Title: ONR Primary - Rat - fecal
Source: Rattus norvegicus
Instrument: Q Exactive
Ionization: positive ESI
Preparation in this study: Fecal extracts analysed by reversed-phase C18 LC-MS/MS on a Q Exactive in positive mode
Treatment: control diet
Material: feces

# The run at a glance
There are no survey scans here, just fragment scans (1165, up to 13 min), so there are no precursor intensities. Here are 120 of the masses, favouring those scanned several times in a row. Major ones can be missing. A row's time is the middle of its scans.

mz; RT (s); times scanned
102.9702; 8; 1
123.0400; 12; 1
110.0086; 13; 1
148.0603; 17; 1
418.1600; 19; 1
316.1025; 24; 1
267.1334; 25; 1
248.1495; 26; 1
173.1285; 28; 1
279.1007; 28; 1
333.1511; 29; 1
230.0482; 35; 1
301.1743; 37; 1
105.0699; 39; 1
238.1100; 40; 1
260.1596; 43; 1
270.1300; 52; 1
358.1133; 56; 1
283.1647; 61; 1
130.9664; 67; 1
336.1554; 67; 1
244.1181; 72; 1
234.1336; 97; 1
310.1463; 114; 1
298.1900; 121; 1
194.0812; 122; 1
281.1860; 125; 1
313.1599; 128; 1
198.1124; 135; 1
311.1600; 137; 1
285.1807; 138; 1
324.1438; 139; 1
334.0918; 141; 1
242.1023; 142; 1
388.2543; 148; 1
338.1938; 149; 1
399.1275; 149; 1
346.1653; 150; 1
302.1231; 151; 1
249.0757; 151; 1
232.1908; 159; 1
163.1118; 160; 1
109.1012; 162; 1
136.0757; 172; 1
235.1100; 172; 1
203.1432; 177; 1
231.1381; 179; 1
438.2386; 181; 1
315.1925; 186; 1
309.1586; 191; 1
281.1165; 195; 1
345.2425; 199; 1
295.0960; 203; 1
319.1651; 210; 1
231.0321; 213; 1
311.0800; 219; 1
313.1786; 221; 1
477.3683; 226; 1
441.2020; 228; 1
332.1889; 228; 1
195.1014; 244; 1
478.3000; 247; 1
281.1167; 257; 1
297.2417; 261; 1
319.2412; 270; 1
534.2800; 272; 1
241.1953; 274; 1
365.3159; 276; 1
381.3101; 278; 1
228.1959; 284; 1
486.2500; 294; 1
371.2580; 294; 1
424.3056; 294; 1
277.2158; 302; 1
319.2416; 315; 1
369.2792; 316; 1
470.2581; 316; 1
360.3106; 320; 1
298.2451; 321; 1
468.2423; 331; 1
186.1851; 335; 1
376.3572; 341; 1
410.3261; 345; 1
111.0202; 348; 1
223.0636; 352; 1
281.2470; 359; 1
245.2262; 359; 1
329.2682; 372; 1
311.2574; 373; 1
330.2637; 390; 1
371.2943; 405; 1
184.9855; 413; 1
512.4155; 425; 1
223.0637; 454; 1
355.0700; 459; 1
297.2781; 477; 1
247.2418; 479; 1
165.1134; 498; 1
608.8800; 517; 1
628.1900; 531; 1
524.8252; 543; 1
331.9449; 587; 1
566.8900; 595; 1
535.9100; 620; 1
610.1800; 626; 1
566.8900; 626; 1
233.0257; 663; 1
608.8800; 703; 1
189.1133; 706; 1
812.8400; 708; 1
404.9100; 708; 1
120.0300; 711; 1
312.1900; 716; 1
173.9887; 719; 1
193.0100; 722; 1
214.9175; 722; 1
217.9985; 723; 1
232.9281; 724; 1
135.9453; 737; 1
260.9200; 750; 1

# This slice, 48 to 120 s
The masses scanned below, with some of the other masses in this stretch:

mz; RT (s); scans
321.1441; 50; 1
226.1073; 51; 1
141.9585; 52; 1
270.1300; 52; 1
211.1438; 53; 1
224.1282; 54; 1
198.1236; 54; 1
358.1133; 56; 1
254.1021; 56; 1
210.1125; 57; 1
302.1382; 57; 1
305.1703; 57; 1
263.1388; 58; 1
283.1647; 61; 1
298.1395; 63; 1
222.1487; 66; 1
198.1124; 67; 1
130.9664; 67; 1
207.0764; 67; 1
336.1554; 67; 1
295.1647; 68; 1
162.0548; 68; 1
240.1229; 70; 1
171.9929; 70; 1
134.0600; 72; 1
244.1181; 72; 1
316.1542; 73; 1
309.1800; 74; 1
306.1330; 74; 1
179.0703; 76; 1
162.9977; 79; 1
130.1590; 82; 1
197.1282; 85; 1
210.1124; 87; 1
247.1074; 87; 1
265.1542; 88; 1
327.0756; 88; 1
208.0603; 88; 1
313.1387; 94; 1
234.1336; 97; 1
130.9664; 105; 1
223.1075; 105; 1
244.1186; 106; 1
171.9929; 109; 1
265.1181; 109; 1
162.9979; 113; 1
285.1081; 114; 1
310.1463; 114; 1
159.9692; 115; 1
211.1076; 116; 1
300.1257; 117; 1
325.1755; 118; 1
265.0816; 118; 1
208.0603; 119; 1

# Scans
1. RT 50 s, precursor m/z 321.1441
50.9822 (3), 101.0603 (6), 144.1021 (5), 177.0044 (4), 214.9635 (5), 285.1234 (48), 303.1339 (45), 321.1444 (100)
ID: Tentative composition C16H21N2O5+. Estimated probability 0.85.
Candidates for C16H20N2O5 [M+H]+, with the chance of each: Cc1ncc(CO)c(Cc2nc(C)c(O)c(CO)c2CO)c1O 22%; CCN1C(=O)C(C)(C)Oc2ccc(NC(=O)CCC(=O)O)cc21 21%; 5-(3-carboxypropanoylamino)-2-piperidin-1-ylbenzoic acid, O=C(O)CCC(=O)Nc1ccc(N2CCCCC2)c(C(=O)O)c1 20%; not listed 37%
Peak assignments: 101.0603 C5H9O2+; 144.1021 C7H14NO2+ loss of C9H7NO3; 285.1234 C16H17N2O3+ loss of 2 H2O; 303.1339 C16H19N2O4+ loss of H2O; 321.1444 C16H21N2O5+ precursor

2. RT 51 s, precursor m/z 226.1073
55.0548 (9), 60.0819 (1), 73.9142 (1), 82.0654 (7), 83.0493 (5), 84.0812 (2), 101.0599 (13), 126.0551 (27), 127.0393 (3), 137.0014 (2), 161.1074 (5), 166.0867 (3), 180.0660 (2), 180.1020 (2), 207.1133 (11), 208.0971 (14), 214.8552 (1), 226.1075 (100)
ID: Likely formula C11H15NO4 ([M+H]+, ion C11H16NO4+). Estimated probability 0.91.
Candidates for C11H15NO4 [M+H]+, with the chance of each: 5-(3-hydroxy-2-methyl-4-oxo-1-pyridinyl)pentanoic acid, Cc1c(O)c(=O)ccn1CCCCC(=O)O 12%; Cc1cc(O)cc(=O)n1CCCCC(=O)O (in silico) 6%; not listed 82%
Peak assignments: 55.0548 C4H7+ loss of C7H9NO4; 82.0654 C5H8N+ loss of C6H8O4; 83.0493 C5H7O+ loss of C6H9NO3; 84.0812 C5H10N+ loss of C6H6O4; 101.0599 C5H9O2+ loss of C6H7NO2; 126.0551 C6H8NO2+ loss of C5H8O2; 127.0393 C6H7O3+ loss of C5H9NO; 166.0867 C9H12NO2+ loss of C2H4O2; 180.0660 C9H10NO3+ loss of C2H6O; 180.1020 C10H14NO2+ loss of CH2O2; 208.0971 C11H14NO3+ loss of H2O; 226.1075 C11H16NO4+ precursor

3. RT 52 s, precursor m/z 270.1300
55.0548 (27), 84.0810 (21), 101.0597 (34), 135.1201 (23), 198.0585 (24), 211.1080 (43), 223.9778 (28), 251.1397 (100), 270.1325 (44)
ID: Low-mass fragments fit 101.0597 C5H9O2+, 84.0810 C5H10N+, 55.0548 C4H7+. No formula scored well. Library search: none.

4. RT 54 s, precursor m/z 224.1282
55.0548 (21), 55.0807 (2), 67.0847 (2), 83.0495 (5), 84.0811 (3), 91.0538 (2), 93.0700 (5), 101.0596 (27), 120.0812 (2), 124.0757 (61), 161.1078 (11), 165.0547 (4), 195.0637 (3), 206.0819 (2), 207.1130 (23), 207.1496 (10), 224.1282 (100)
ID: Ion formula C12H18NO3+; adduct and structure open. Estimated probability 0.95.
Peak assignments: 55.0548 C4H7+ loss of C8H11NO3; 83.0495 C5H7O+ loss of C7H11NO2; 84.0811 C5H10N+ loss of C7H8O3; 91.0538 C7H7+ loss of C5H11NO3; 93.0700 C7H9+ loss of C5H9NO3; 101.0596 C5H9O2+ loss of C7H9NO; 124.0757 C7H10NO+ loss of C5H8O2; 165.0547 C9H9O3+ loss of C3H9N; 224.1282 C12H18NO3+ precursor

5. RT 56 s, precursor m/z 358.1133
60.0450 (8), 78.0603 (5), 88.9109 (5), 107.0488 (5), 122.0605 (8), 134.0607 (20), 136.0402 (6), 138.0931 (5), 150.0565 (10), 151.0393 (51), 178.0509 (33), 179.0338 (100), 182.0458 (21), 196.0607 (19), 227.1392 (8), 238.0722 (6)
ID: Ion formula C15H20NO9+; adduct and structure open. Estimated probability 1.00. Class: Carboxylic acids and derivatives.
Peak assignments: 60.0450 C2H6NO+; 107.0488 C7H7O+; 122.0605 C7H8NO+; 134.0607 C8H8NO+; 136.0402 C7H6NO2+; 151.0393 C8H7O3+; 178.0509 C9H8NO3+ loss of C6H12O6; 179.0338 C9H7O4+ loss of C6H13NO5; 182.0458 C8H8NO4+ loss of C7H12O5; 196.0607 C9H10NO4+ loss of C6H10O5; 238.0722 C11H12NO5+ loss of C4H8O4

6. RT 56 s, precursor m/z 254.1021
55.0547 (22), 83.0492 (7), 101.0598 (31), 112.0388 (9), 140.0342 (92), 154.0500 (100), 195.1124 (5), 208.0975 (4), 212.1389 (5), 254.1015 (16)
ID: Ion formula C12H16NO5+; adduct and structure open. Estimated probability 0.99. Class: Pyridines and derivatives.
Peak assignments: 55.0547 C4H7+ loss of C8H9NO5; 83.0492 C5H7O+ loss of C7H9NO4; 101.0598 C5H9O2+ loss of C7H7NO3; 112.0388 C5H6NO2+ loss of C7H10O3; 140.0342 C6H6NO3+ loss of C6H10O2; 154.0500 C7H8NO3+ loss of C5H8O2; 254.1015 C12H16NO5+ precursor

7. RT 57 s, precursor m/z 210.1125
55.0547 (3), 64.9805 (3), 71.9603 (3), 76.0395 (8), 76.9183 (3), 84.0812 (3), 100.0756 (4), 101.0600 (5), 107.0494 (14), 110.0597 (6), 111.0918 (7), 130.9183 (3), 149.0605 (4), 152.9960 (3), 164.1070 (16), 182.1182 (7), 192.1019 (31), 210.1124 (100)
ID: Likely formula C11H15NO3 ([M+H]+, ion C11H16NO3+). Estimated probability 0.77.
Peak assignments: 55.0547 C4H7+ loss of C7H9NO3; 76.0395 C2H6NO2+ loss of C9H10O; 84.0812 C5H10N+ loss of C6H6O3; 100.0756 C5H10NO+ loss of C6H6O2; 101.0600 C5H9O2+ loss of C6H7NO; 107.0494 C7H7O+ loss of C4H9NO2; 110.0597 C6H8NO+ loss of C5H8O2; 149.0605 C9H9O2+ loss of C2H7NO; 164.1070 C10H14NO+ loss of CH2O2; 182.1182 C10H16NO2+ loss of CO; 192.1019 C11H14NO2+ loss of H2O; 210.1124 C11H16NO3+ precursor

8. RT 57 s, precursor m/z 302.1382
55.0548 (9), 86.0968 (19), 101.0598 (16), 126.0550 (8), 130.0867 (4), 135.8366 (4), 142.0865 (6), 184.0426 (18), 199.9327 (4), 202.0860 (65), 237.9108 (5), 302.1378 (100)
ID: Tentative composition C17H20NO4+. This scan alone may not settle the call. Estimated probability 0.72.
Peak assignments: 55.0548 C4H7+; 86.0968 C5H12N+; 101.0598 C5H9O2+; 126.0550 C6H8NO2+ loss of C11H12O2; 130.0867 C6H12NO2+ loss of C11H8O2; 142.0865 C7H12NO2+ loss of C10H8O2; 202.0860 C12H12NO2+ loss of C5H8O2; 302.1378 C17H20NO4+ precursor

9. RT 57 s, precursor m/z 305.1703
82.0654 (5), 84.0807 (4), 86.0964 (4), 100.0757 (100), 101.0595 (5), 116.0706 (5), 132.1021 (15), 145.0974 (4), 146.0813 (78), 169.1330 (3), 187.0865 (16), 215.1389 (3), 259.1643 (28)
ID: Likely formula C13H24N2O6 ([M+H]+, ion C13H25N2O6+). Estimated probability 0.98. Class: Carboxylic acids and derivatives.
Candidates for C13H24N2O6 [M+H]+, with the chance of each: CCC(C)C(NC(=O)C(NC(C)C(=O)O)C(C)O)C(=O)O (in silico) 5%; CCC(C)C(NC(=O)C(C)NC(C(=O)O)C(C)O)C(=O)O (in silico) 5%; not listed 90%
Peak assignments: 82.0654 C5H8N+; 84.0807 C5H10N+; 86.0964 C5H12N+; 100.0757 C5H10NO+; 101.0595 C5H9O2+; 116.0706 C5H10NO2+ loss of C8H15NO4; 132.1021 C6H14NO2+ loss of C7H11NO4; 146.0813 C6H12NO3+ loss of C7H13NO3; 187.0865 C11H11N2O+; 259.1643 C12H23N2O4+ loss of CH2O2

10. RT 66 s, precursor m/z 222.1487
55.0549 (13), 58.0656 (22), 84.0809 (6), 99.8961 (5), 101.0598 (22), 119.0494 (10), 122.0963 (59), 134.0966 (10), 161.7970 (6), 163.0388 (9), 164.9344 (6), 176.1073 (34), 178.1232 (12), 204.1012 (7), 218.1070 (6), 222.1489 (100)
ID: Ion formula C13H20NO2+; adduct and structure open. Estimated probability 0.96.
Peak assignments: 55.0549 C4H7+ loss of C9H13NO2; 58.0656 C3H8N+ loss of C10H12O2; 84.0809 C5H10N+ loss of C8H10O2; 101.0598 C5H9O2+ loss of C8H11N; 119.0494 C8H7O+ loss of C5H13NO; 122.0963 C8H12N+ loss of C5H8O2; 134.0966 C9H12N+ loss of C4H8O2; 176.1073 C11H14NO+ loss of C2H6O; 178.1232 C11H16NO+ loss of C2H4O; 222.1489 C13H20NO2+ precursor

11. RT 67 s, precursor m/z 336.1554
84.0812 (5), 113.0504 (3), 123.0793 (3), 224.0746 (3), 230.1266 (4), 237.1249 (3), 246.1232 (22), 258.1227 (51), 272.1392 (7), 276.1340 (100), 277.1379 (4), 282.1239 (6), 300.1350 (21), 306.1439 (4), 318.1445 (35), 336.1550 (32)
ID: Likely formula C16H21N3O5 ([M+H]+, ion C16H22N3O5+). Estimated probability 0.94.
Peak assignments: 84.0812 C5H10N+; 246.1232 C13H16N3O2+ loss of C3H6O3; 272.1392 C15H18N3O2+ loss of CH2O2 + H2O; 276.1340 C14H18N3O3+ loss of C2H4O2; 282.1239 C16H16N3O2+ loss of 3 H2O; 300.1350 C16H18N3O3+ loss of 2 H2O; 306.1439 C15H20N3O4+ loss of CH2O; 318.1445 C16H20N3O4+ loss of H2O; 336.1550 C16H22N3O5+ precursor

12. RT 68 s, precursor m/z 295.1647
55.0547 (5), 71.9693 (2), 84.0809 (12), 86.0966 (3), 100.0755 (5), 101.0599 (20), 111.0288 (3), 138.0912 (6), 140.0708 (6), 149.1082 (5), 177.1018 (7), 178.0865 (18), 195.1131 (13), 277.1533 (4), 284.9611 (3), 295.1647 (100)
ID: Ion formula C15H23N2O4+; adduct and structure open. Estimated probability 0.95.
Peak assignments: 55.0547 C4H7+; 84.0809 C5H10N+; 86.0966 C5H12N+; 100.0755 C5H10NO+ loss of C10H13NO3; 101.0599 C5H9O2+ loss of C10H14N2O2; 138.0912 C8H12NO+ loss of C7H11NO3; 140.0708 C7H10NO2+ loss of C8H13NO2; 149.1082 C9H13N2+ loss of C6H10O4; 177.1018 C10H13N2O+ loss of C5H10O3; 178.0865 C10H12NO2+ loss of C5H11NO2; 195.1131 C10H15N2O2+ loss of C5H8O2; 295.1647 C15H23N2O4+ precursor

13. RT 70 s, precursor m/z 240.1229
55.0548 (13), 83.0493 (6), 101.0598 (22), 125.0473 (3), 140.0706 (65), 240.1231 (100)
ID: Ion formula C12H18NO4+; adduct and structure open. Estimated probability 0.99.
Peak assignments: 55.0548 C4H7+ loss of C8H11NO4; 83.0493 C5H7O+ loss of C7H11NO3; 101.0598 C5H9O2+ loss of C7H9NO2; 140.0706 C7H10NO2+ loss of C5H8O2; 240.1231 C12H18NO4+ precursor

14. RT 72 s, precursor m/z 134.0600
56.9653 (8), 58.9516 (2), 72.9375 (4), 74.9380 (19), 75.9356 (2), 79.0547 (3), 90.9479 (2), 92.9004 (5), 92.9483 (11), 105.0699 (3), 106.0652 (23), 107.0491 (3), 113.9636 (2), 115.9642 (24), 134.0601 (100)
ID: Tentative composition C8H8NO+. The call may need more than this one scan.

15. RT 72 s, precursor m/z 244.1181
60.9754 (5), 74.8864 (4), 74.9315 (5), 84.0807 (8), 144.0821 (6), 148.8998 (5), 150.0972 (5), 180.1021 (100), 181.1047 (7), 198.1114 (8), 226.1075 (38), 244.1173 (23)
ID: Likely formula C11H17NO5 ([M+H]+, ion C11H18NO5+). Estimated probability 0.80. Class: Carboxylic acids and derivatives.
Candidates for C11H17NO5 [M+H]+, with the chance of each: CC(C)C(NC(=O)CC=CCC(=O)O)C(=O)O (in silico) 15%; CC(C(=O)O)=C(C)C(=O)NC(C(=O)O)C(C)C 10%; not listed 75%
Peak assignments: 84.0807 C5H10N+ loss of C6H8O5; 180.1021 C10H14NO2+ loss of CH2O2 + H2O; 226.1075 C11H16NO4+ loss of H2O; 244.1173 C11H18NO5+ precursor

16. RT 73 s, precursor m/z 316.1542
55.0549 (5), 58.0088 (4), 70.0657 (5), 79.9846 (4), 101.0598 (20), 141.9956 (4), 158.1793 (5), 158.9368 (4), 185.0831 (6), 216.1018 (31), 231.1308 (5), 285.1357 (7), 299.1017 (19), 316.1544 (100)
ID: Ion formula C18H22NO4+; adduct and structure open. Estimated probability 0.98.
Peak assignments: 55.0549 C4H7+; 70.0657 C4H8N+; 101.0598 C5H9O2+; 185.0831 C12H11NO+•; 216.1018 C13H14NO2+ loss of C5H8O2; 285.1357 C17H19NO3+•; 316.1544 C18H22NO4+ precursor

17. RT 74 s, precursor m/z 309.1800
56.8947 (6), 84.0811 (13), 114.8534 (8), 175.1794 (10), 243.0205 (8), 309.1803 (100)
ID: Tentative composition C16H25N2O4+. This scan alone may not settle the call.

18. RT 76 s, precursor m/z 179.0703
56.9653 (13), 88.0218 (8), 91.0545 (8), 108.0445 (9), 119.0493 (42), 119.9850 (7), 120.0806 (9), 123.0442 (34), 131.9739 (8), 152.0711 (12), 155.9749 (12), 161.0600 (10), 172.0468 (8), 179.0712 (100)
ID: Mass differences fit H2O to 161.0600, C2H4O2 to 119.0493. Low-mass fragments fit 123.0442 C7H7O2+, 108.0445 C6H6NO+, 91.0545 C7H7+. No formula scored well. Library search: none.

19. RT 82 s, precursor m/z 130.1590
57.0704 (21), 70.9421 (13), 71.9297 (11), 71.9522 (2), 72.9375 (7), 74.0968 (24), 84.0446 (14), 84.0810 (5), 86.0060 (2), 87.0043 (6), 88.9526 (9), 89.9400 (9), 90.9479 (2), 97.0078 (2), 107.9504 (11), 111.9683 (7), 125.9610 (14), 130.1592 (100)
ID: Ion formula C8H20N+; adduct and structure open.

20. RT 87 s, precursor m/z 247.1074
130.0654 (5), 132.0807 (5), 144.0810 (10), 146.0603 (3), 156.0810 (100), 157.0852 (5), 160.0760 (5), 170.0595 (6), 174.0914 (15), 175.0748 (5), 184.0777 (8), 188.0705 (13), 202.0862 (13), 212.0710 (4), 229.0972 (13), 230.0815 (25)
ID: Likely formula C13H14N2O3 ([M+H]+, ion C13H15N2O3+). Estimated probability 0.94.
Candidates for C13H14N2O3 [M+H]+, with the chance of each: O=C(O)C1Cc2c([nH]c3ccccc23)C(CO)N1 43%; 2-amino-5-(1H-indol-3-yl)-4-oxopentanoic acid, NC(CC(=O)Cc1c[nH]c2ccccc12)C(=O)O 4%; not listed 53%
Peak assignments: 130.0654 C9H8N+ loss of C4H7NO3; 132.0807 C9H10N+ loss of C4H5NO3; 144.0810 C10H10N+ loss of C3H5NO3; 156.0810 C11H10N+ loss of C2H5NO3; 160.0760 C10H10NO+ loss of C3H5NO2; 170.0595 C11H8NO+ loss of C2H7NO2; 174.0914 C11H12NO+ loss of C2H3NO2; 175.0748 C11H11O2+ loss of C2H4N2O; 188.0705 C11H10NO2+ loss of C2H5NO; 202.0862 C12H12NO2+ loss of CH3NO; 229.0972 C13H13N2O2+ loss of H2O; 230.0815 C13H12NO3+ loss of NH3

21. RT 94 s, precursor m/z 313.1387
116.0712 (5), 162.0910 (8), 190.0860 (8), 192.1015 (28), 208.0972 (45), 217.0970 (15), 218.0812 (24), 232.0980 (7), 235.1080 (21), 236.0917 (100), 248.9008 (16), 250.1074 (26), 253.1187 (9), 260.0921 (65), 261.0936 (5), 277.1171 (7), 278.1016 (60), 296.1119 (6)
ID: Likely formula C14H20N2O6 ([M+H]+, ion C14H21N2O6+). Estimated probability 0.84.
Peak assignments: 116.0712 C5H10NO2+ loss of C9H11NO4; 162.0910 C10H12NO+ loss of C4H9NO5; 190.0860 C11H12NO2+ loss of C3H9NO4; 192.1015 C11H14NO2+ loss of C3H7NO4; 208.0972 C11H14NO3+ loss of C3H7NO3; 217.0970 C12H13N2O2+; 218.0812 C12H12NO3+; 232.0980 C13H14NO3+; 235.1080 C12H15N2O3+ loss of C2H6O3; 236.0917 C12H14NO4+ loss of C2H7NO2; 250.1074 C13H16NO4+ loss of CH5NO2; 253.1187 C12H17N2O4+ loss of C2H4O2; 260.0921 C14H14NO4+ loss of 2 H2O + NH3; 278.1016 C14H16NO5+ loss of H2O + NH3; 296.1119 C14H18NO6+ loss of NH3

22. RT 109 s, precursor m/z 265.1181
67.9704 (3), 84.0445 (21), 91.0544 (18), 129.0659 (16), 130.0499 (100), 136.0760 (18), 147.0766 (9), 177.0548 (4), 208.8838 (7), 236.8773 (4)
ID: Putatively Phenylacetylglutamine (C13H16N2O4, [M+H]+): NC(=O)CCC(NC(=O)Cc1ccccc1)C(=O)O Regioisomers cannot be ruled out by MS2.
Peak assignments: 84.0445 C4H6NO+ loss of C9H11NO3; 91.0544 C7H7+ benzyl/tropylium; 129.0659 C5H9N2O2+ loss of C8H8O2; 130.0499 C5H8NO3+ from *C(CCC(N)=O)C(=O)O; 136.0760 C8H10NO+ from *NC(=O)Cc1ccccc1; 147.0766 C5H11N2O3+ from *NC(CCC(N)=O)C(=O)O

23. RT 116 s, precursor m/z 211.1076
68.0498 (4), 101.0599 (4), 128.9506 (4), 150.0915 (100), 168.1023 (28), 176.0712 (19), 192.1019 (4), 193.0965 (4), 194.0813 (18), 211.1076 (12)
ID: Likely formula C10H14N2O3 ([M+H]+, ion C10H15N2O3+). Estimated probability 0.97.
Candidates for C10H14N2O3 [M+H]+, with the chance of each: NC(=O)c1ccn(CCCCC(=O)O)c1 (in silico) 10%; not listed 90%
Peak assignments: 101.0599 C5H9O2+ loss of C5H6N2O; 150.0915 C9H12NO+ loss of CH3NO2; 168.1023 C9H14NO2+ loss of HNCO; 176.0712 C10H10NO2+ loss of H2O + NH3; 193.0965 C10H13N2O2+ loss of H2O; 194.0813 C10H12NO3+ loss of NH3; 211.1076 C10H15N2O3+ precursor

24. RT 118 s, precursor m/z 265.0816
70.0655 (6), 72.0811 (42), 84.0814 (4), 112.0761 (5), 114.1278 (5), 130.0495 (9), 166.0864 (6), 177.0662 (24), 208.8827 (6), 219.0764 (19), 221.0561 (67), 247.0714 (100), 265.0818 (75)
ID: Tentative composition C12H13N2O5+. Estimated probability 0.64.
Peak assignments: 70.0655 C4H8N+ loss of C8H5NO5; 112.0761 C6H10NO+ loss of C6H3NO4; 130.0495 C5H8NO3+ loss of C7H5NO2; 166.0864 C9H12NO2+ loss of C3HNO3; 177.0662 C9H9N2O2+ loss of C3H4O3; 219.0764 C11H11N2O3+ loss of CH2O2; 221.0561 C10H9N2O4+ loss of C2H4O; 247.0714 C12H11N2O4+ loss of H2O; 265.0818 C12H13N2O5+ precursor

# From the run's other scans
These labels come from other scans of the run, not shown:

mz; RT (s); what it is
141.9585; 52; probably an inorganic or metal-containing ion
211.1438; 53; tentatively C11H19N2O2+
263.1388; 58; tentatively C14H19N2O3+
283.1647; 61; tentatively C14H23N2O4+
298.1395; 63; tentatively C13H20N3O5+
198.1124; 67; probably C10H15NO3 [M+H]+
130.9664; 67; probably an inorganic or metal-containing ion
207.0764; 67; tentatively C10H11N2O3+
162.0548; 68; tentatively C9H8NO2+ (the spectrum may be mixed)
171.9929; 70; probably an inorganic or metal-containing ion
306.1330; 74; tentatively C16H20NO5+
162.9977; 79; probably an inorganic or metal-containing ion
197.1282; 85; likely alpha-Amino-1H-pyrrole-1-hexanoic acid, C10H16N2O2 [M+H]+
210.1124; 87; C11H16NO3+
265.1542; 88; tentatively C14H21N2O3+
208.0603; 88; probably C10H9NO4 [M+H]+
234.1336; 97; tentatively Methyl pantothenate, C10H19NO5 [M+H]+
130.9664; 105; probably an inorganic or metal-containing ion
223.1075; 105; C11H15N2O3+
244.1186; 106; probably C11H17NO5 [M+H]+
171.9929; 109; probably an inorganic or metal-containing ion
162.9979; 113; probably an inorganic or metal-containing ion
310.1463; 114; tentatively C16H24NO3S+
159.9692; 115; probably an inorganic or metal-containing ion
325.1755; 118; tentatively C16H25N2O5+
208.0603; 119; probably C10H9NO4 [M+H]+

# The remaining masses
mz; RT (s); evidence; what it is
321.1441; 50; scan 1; tentatively C16H21N2O5+
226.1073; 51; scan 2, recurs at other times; probably C11H15NO4 [M+H]+ (perhaps background, or a peak's tail)
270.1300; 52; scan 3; unlabelled
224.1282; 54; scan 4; C12H18NO3+
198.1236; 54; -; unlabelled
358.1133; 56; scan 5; C15H20NO9+
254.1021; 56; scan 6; C12H16NO5+
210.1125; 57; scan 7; probably C11H15NO3 [M+H]+
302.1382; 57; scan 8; tentatively C17H20NO4+
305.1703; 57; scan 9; probably C13H24N2O6 [M+H]+
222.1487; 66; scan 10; C13H20NO2+
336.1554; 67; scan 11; probably C16H21N3O5 [M+H]+
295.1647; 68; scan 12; C15H23N2O4+
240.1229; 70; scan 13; C12H18NO4+
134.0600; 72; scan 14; tentatively C8H8NO+
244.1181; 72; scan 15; probably C11H17NO5 [M+H]+
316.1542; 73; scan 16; C18H22NO4+
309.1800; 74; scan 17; tentatively C16H25N2O4+
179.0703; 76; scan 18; unlabelled
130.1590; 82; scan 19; probably C8H20N+
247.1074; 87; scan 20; probably C13H14N2O3 [M+H]+
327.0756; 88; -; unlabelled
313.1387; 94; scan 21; probably C14H20N2O6 [M+H]+
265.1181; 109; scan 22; putatively Phenylacetylglutamine, C13H16N2O4 [M+H]+
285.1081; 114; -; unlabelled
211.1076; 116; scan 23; probably C10H14N2O3 [M+H]+
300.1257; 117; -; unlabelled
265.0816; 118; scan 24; tentatively C12H13N2O5+